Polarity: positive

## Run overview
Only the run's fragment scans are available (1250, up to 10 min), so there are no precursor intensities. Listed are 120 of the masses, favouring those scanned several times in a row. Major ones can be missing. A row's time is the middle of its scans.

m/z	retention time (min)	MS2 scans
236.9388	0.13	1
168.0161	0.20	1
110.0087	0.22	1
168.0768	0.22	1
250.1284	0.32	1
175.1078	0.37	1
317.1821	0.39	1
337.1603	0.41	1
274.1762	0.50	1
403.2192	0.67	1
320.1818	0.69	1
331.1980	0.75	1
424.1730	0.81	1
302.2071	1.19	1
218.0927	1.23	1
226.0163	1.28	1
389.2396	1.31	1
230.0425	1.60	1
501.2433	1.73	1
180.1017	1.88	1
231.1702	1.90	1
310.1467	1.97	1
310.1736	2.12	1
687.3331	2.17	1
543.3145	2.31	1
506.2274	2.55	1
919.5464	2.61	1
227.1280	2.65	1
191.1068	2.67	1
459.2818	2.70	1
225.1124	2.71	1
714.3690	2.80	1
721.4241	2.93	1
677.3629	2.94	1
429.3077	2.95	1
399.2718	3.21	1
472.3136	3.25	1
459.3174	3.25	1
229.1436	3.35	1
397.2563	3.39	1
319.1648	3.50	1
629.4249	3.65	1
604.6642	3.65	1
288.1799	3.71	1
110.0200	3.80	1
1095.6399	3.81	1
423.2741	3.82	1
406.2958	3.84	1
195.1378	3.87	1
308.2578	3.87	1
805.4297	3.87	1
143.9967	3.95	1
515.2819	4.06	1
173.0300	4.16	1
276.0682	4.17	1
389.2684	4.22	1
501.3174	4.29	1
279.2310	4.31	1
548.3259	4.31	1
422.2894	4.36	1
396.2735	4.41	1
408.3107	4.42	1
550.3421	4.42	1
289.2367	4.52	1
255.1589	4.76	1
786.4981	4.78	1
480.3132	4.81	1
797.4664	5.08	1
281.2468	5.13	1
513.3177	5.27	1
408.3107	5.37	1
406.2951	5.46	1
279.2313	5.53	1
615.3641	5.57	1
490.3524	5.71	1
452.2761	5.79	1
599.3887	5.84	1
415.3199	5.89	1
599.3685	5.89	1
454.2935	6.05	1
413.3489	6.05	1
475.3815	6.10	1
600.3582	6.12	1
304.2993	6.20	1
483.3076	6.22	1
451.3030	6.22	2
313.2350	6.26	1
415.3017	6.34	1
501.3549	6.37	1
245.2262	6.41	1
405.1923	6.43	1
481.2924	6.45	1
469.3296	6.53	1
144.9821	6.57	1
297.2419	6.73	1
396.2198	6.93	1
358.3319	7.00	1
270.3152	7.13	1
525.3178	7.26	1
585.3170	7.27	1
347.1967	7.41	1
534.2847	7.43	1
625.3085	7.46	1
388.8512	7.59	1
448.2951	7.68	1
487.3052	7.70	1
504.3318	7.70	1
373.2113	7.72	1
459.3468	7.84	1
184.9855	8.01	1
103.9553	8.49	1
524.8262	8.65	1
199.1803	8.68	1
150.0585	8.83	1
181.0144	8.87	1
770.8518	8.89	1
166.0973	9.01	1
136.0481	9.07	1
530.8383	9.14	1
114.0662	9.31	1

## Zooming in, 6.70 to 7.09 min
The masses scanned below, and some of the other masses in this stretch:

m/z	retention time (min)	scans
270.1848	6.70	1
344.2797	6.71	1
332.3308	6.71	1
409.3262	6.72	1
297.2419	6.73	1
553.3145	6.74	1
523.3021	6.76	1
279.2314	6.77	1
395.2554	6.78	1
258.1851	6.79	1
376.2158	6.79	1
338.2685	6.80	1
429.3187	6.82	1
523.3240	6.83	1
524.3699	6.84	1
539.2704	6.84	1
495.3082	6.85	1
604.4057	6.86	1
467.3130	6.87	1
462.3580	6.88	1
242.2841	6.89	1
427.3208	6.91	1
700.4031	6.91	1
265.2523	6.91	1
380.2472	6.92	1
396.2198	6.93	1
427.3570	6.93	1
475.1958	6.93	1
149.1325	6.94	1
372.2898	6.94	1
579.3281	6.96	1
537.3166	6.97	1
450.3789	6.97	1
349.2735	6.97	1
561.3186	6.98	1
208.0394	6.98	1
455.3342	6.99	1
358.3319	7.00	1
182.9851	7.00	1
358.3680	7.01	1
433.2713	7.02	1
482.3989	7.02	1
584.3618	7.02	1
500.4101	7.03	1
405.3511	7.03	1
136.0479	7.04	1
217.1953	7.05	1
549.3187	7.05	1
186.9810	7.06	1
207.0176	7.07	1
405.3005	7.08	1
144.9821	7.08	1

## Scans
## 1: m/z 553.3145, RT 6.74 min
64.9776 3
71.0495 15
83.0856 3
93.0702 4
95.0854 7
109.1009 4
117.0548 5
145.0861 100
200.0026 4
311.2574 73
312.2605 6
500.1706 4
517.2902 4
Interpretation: Ion formula probably C26H50O10P+.
Annotated peaks:
71.0495: C4H7O+
95.0854: C7H11+
109.1009: C8H13+
117.0548: C5H9O3+
145.0861: C7H13O3+
311.2574: C19H35O3+

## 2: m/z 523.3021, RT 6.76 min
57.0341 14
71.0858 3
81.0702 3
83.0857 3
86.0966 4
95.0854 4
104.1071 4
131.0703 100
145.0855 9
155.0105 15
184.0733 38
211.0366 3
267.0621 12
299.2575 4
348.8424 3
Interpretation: Low-mass fragments fit 131.0703 C6H11O3+, 57.0341 C3H5O+. No confident formula. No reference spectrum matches.

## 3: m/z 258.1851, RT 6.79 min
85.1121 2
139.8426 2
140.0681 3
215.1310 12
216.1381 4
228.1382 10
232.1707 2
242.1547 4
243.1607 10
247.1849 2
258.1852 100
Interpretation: Ion formula C17H24NO+; adduct and structure open. Estimated probability 0.95.
Annotated peaks:
215.1310: C14H17NO+•
216.1381: C14H18NO+ (loss of C3H6)
228.1382: C15H18NO+ (loss of C2H6)
232.1707: C15H22NO+ (loss of C2H2)
242.1547: C16H20NO+ (loss of CH4)
258.1852: C17H24NO+ precursor

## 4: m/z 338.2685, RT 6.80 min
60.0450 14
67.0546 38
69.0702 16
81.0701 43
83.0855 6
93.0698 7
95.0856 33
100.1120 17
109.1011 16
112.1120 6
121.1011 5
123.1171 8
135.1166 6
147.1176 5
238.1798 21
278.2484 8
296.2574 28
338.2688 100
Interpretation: Ion formula C20H36NO3+; adduct and structure open. Estimated probability 0.99.
Annotated peaks:
60.0450: C2H6NO+
67.0546: C5H7+
69.0702: C5H9+
81.0701: C6H9+
83.0855: C6H11+
93.0698: C7H9+
95.0856: C7H11+
100.1120: C6H14N+
109.1011: C8H13+
112.1120: C7H14N+
121.1011: C9H13+
123.1171: C9H15+
135.1166: C10H15+
147.1176: C11H15+
238.1798: C14H24NO2+
278.2484: C18H32NO+ (loss of C2H4O2)
296.2574: C18H34NO2+ (loss of C2H2O)
338.2688: C20H36NO3+ precursor

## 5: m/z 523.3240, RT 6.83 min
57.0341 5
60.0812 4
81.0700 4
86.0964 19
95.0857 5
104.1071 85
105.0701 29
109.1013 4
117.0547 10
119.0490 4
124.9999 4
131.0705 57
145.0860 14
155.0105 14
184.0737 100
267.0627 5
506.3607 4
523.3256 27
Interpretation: Low-mass fragments fit 131.0705 C6H11O3+, 117.0547 C5H9O3+, 105.0701 C8H9+, 104.1071 C5H14NO+, 86.0964 C5H12N+. No confident formula. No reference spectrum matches.

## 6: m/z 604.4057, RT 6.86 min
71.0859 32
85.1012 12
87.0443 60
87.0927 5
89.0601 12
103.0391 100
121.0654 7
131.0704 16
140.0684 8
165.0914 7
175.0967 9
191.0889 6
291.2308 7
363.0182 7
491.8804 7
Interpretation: Likely formula C31H54O10 ([M+NH4]+, ion C31H58NO10+). Estimated probability 0.97. Likely class: Phenol ethers.
Structure candidates for C31H54O10 [M+NH4]+, most likely first:
CCCCCCCCCc1ccc(OCCOCCOCCOCCOCCOCCOCCOCC(=O)O)cc1 0.50
CCC(C)CCC(CC)c1ccc(OCCOCCOCCOCCOCCOCCOCCOCC(=O)O)cc1 0.07
other 0.43
Annotated peaks:
71.0859: C5H11+
85.1012: C6H13+
87.0443: C4H7O2+
89.0601: C4H9O2+
103.0391: C4H7O3+
121.0654: C8H9O+
131.0704: C6H11O3+
165.0914: C10H13O2+
175.0967: C8H15O4+
291.2308: C19H31O2+

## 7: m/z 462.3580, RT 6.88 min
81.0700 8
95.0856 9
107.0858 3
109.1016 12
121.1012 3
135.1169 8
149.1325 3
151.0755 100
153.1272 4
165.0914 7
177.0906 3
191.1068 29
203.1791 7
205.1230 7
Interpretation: Likely formula C28H44O4 ([M+NH4]+, ion C28H48NO4+). Estimated probability 0.97. Likely class: Prenol lipids.
Annotated peaks:
81.0700: C6H9+
95.0856: C7H11+
109.1016: C8H13+
135.1169: C10H15+
151.0755: C9H11O2+
153.1272: C10H17O+
165.0914: C10H13O2+
191.1068: C12H15O2+
203.1791: C15H23+
205.1230: C13H17O2+

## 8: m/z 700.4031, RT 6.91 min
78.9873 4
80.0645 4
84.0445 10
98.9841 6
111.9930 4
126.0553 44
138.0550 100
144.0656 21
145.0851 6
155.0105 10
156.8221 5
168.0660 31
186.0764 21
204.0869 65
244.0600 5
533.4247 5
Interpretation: Low-mass fragments fit 168.0660 C8H10NO3+, 144.0656 C6H10NO3+, 138.0550 C7H8NO2+, 126.0553 C6H8NO2+, 84.0445 C4H6NO+. Tentative formulas, best first: C37H59NNaO10+ 0.31. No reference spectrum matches.

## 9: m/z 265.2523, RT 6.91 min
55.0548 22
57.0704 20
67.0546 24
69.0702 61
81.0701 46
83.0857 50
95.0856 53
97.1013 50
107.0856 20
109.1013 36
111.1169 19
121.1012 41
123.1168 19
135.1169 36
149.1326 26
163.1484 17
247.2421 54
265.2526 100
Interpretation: C18H34O2, seen as [M+H-H2O]+: FA 18:1. (fatty acid).
Annotated peaks:
55.0548: C4H7+
57.0704: C4H9+
67.0546: C5H7+
69.0702: C5H9+
81.0701: C6H9+
83.0857: C6H11+
95.0856: C7H11+
97.1013: C7H13+
107.0856: C8H11+
109.1013: C8H13+
111.1169: C8H15+
121.1012: C9H13+
123.1168: C9H15+
135.1169: C10H15+
149.1326: C11H17+
163.1484: C12H19+
247.2421: C18H31+ (loss of H2O)
265.2526: C18H33O+ precursor

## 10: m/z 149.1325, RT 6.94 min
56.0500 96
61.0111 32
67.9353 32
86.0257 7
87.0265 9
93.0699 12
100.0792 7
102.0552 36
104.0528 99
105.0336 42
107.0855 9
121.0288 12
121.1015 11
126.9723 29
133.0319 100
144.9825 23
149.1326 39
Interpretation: Ion formula C11H17+; adduct and structure open. A better scan would help confirm this. Some main peaks are unassigned, so the spectrum may be mixed.

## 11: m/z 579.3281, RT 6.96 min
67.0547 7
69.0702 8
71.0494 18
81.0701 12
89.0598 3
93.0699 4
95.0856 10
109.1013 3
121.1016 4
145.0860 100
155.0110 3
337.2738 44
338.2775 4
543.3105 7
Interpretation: Ion formula probably C28H52O10P+.
Annotated peaks:
67.0547: C5H7+
69.0702: C5H9+
71.0494: C4H7O+
81.0701: C6H9+
95.0856: C7H11+
145.0860: C7H13O3+
337.2738: C21H37O3+
543.3105: C28H48O8P+ (loss of 2 H2O)

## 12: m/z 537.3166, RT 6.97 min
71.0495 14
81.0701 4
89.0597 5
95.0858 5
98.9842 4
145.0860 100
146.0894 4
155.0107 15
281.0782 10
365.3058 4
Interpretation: Ion formula probably C26H50O9P+.
Annotated peaks:
71.0495: C4H7O+
89.0597: C4H9O2+
95.0858: C7H11+
145.0860: C7H13O3+
155.0107: C3H8O5P+
281.0782: C10H18O7P+

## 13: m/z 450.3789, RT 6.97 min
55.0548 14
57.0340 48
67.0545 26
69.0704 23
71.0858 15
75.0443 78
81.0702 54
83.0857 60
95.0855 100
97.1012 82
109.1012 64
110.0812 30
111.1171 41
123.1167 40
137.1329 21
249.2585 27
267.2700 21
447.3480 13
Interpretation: Likely formula C24H48O6 ([M+NH4]+, ion C24H52NO6+). Estimated probability 0.97. Likely class: Fatty Acyls.
Annotated peaks:
55.0548: C4H7+
57.0340: C3H5O+
67.0545: C5H7+
69.0704: C5H9+
71.0858: C5H11+
75.0443: C3H7O2+
81.0702: C6H9+
83.0857: C6H11+
95.0855: C7H11+
97.1012: C7H13+
109.1012: C8H13+
111.1171: C8H15+
123.1167: C9H15+
137.1329: C10H17+

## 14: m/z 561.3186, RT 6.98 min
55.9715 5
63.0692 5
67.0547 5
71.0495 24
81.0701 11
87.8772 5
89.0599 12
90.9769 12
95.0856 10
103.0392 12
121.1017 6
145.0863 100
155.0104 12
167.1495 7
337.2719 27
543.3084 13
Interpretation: Ion formula probably C28H50O9P+.
Annotated peaks:
67.0547: C5H7+
71.0495: C4H7O+
81.0701: C6H9+
89.0599: C4H9O2+
95.0856: C7H11+
103.0392: C4H7O3+
121.1017: C9H13+
145.0863: C7H13O3+
155.0104: C3H8O5P+
543.3084: C28H48O8P+ (loss of H2O)

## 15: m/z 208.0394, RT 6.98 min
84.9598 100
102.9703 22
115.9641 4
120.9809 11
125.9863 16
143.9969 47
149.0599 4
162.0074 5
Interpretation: Likely calcium adduct ion: CaC7H10N3O2+. Estimated probability 0.80.

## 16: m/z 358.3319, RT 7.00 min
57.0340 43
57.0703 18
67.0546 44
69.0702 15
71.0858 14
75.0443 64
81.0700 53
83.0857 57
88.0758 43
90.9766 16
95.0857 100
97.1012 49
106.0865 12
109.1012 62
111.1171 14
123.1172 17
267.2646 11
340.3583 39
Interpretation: Ion formula C21H44NO3+; adduct and structure open. Estimated probability 0.96.
Annotated peaks:
57.0340: C3H5O+
57.0703: C4H9+
67.0546: C5H7+
69.0702: C5H9+
71.0858: C5H11+
75.0443: C3H7O2+
81.0700: C6H9+
83.0857: C6H11+
95.0857: C7H11+
97.1012: C7H13+
109.1012: C8H13+
111.1171: C8H15+
123.1172: C9H15+

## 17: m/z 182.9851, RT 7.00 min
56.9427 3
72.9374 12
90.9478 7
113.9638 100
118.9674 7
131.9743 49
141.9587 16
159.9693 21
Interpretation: Likely inorganic or metal-containing ion. Estimated probability 0.80.

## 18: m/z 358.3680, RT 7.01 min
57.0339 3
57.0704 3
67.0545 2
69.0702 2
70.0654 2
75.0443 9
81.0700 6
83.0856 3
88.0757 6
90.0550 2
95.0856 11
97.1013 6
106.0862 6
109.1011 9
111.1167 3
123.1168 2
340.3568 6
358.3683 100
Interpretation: Ion formula C22H48NO2+; adduct and structure open. Estimated probability 0.95.
Annotated peaks:
57.0339: C3H5O+
57.0704: C4H9+
67.0545: C5H7+
69.0702: C5H9+
75.0443: C3H7O2+
81.0700: C6H9+
83.0856: C6H11+
95.0856: C7H11+
97.1013: C7H13+
109.1011: C8H13+
111.1167: C8H15+
123.1168: C9H15+
340.3568: C22H46NO+ (loss of H2O)
358.3683: C22H48NO2+ precursor

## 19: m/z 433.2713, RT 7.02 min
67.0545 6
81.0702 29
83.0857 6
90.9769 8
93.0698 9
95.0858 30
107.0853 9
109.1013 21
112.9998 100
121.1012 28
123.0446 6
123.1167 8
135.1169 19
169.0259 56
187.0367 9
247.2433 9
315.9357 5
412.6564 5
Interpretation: Likely formula C22H41O6P ([M+H]+, ion C22H42O6P+). Estimated probability 0.85.
Structure candidates, most likely first:
CCCCCCCCC=CCCCCCCCC(=O)OCC1COP(=O)(OC)O1 as [M+H]+ 0.26
CCCCCC=CCC=CCCCCCCC=COCC(O)COP(=O)(O)OC as [M+H]+ (in silico) 0.09
CCCCCCCCC=CCCCCCCCC(=O)OCC(O)COP(=O)(O)OC as [M+H-H2O]+ 0.03
other 0.62
Annotated peaks:
67.0545: C5H7+
81.0702: C6H9+
83.0857: C6H11+
93.0698: C7H9+
95.0858: C7H11+
107.0853: C8H11+
109.1013: C8H13+
112.9998: CH6O4P+
121.1012: C9H13+
123.0446: C7H7O2+
123.1167: C9H15+
135.1169: C10H15+
169.0259: C4H10O5P+
187.0367: C4H12O6P+
247.2433: C18H31+

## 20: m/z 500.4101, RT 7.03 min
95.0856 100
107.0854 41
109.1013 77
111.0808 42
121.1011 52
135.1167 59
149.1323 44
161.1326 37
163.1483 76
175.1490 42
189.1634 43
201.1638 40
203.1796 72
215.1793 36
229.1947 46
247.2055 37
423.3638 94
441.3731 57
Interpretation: Ion formula probably C32H54NO3+. Estimated probability 0.76.
Annotated peaks:
95.0856: C7H11+
107.0854: C8H11+
109.1013: C8H13+
111.0808: C7H11O+
121.1011: C9H13+
135.1167: C10H15+
149.1323: C11H17+
161.1326: C12H17+
163.1483: C12H19+
175.1490: C13H19+
189.1634: C14H21+
201.1638: C15H21+
203.1796: C15H23+
215.1793: C16H23+
229.1947: C17H25+
247.2055: C17H27O+
423.3638: C30H47O+ (loss of C2H7NO2)
441.3731: C30H49O2+ (loss of C2H5NO)

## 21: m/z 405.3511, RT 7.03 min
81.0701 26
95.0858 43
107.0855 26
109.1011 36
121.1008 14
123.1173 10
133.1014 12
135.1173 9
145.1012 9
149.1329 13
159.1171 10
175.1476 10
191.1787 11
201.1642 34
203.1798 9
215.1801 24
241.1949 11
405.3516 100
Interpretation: Ion formula C30H45+; adduct and structure open. Estimated probability 0.98.
Structure candidates for C30H48O2 [M+H-2H2O]+, most likely first:
Ganodermadiol, CC(=CCCC(C)C1CCC2(C)C3=CCC4C(C)(CCC(O)C4(C)C)C3=CCC12C)CO 0.11
other 0.89
Annotated peaks:
81.0701: C6H9+
95.0858: C7H11+
107.0855: C8H11+
109.1011: C8H13+
121.1008: C9H13+
123.1173: C9H15+
133.1014: C10H13+
135.1173: C10H15+
145.1012: C11H13+
149.1329: C11H17+
159.1171: C12H15+
175.1476: C13H19+
191.1787: C14H23+
201.1642: C15H21+
203.1798: C15H23+
215.1801: C16H23+
241.1949: C18H25+
405.3516: C30H45+ precursor

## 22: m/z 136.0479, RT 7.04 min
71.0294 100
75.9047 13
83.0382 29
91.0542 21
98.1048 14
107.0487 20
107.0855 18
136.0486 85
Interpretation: No confident formula. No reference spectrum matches.

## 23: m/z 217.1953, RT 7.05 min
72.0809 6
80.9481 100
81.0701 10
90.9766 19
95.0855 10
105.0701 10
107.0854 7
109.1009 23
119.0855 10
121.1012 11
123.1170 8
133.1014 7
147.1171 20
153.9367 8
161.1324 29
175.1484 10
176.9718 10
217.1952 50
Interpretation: Ion formula C16H25+; adduct and structure open.

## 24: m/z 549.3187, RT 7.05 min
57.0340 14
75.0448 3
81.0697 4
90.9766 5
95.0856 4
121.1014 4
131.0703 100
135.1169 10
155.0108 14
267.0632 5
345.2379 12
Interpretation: Low-mass fragments fit 135.1169 C10H15+, 131.0703 C6H11O3+, 57.0340 C3H5O+. Tentative formulas, best first: C32H46NaO6+ 0.16. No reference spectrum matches.

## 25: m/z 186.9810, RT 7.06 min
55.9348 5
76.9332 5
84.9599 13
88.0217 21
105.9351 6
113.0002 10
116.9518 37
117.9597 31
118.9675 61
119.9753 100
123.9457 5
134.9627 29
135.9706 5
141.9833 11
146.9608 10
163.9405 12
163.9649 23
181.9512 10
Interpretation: Likely inorganic or metal-containing ion. Estimated probability 0.80.

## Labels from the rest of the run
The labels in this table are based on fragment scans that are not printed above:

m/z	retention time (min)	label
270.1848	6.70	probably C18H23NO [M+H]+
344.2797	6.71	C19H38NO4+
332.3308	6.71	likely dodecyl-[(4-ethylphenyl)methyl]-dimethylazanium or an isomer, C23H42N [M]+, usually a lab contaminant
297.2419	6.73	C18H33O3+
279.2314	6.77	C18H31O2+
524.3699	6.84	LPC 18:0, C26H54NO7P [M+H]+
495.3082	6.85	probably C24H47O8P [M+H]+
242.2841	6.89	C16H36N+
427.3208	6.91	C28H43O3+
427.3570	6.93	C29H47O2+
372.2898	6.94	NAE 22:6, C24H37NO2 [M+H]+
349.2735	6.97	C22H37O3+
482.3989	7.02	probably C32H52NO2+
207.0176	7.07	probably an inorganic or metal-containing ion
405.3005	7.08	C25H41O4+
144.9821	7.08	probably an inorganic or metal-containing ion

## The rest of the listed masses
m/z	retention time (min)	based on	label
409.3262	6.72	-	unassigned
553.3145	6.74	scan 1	tentatively C26H50O10P+
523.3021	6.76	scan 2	unassigned
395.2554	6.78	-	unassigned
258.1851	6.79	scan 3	C17H24NO+
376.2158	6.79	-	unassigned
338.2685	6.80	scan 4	C20H36NO3+
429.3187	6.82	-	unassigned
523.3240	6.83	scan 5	unassigned
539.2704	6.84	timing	probably [M+2Na-H]+ of the molecule that gives 495.3082 (C24H47O8P)
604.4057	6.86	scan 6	probably C31H54O10 [M+NH4]+
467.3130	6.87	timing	probably [M+Na]+ of the molecule that gives 462.3580 (C28H44O4)
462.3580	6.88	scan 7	probably C28H44O4 [M+NH4]+
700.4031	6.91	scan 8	unassigned
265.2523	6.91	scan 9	putatively FA 18:1, C18H34O2 [M+H-H2O]+
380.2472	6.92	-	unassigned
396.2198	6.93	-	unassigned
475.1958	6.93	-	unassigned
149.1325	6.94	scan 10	probably C11H17+ (the spectrum may be mixed)
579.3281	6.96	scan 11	tentatively C28H52O10P+
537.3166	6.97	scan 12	tentatively C26H50O9P+
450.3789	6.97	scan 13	probably C24H48O6 [M+NH4]+
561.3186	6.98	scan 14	tentatively C28H50O9P+
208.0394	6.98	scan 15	probably a calcium adduct ion
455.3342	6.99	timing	probably [M+Na]+ of the molecule that gives 450.3789 (C24H48O6)
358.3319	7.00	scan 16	C21H44NO3+
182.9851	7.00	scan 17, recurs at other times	probably an inorganic or metal-containing ion (perhaps background, or a peak's tail)
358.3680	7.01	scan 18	C22H48NO2+
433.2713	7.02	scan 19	probably C22H41O6P [M+H]+
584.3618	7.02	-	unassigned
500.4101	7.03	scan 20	tentatively C32H54NO3+
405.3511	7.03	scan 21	C30H45+
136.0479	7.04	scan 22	unassigned
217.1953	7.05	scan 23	probably C16H25+
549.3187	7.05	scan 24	unassigned
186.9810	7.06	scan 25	probably an inorganic or metal-containing ion

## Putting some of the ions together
- At 6.85 min, 2 masses probably come from one molecule, C24H47O8P: 495.3082 [M+H]+ and 539.2704 [M+2Na-H]+.
- At 6.88 min, 2 masses probably come from one molecule, C28H44O4: 462.3580 [M+NH4]+ and 467.3130 [M+Na]+.
- At 6.97 min, 2 masses probably come from one molecule, C24H48O6: 450.3789 [M+NH4]+ and 455.3342 [M+Na]+.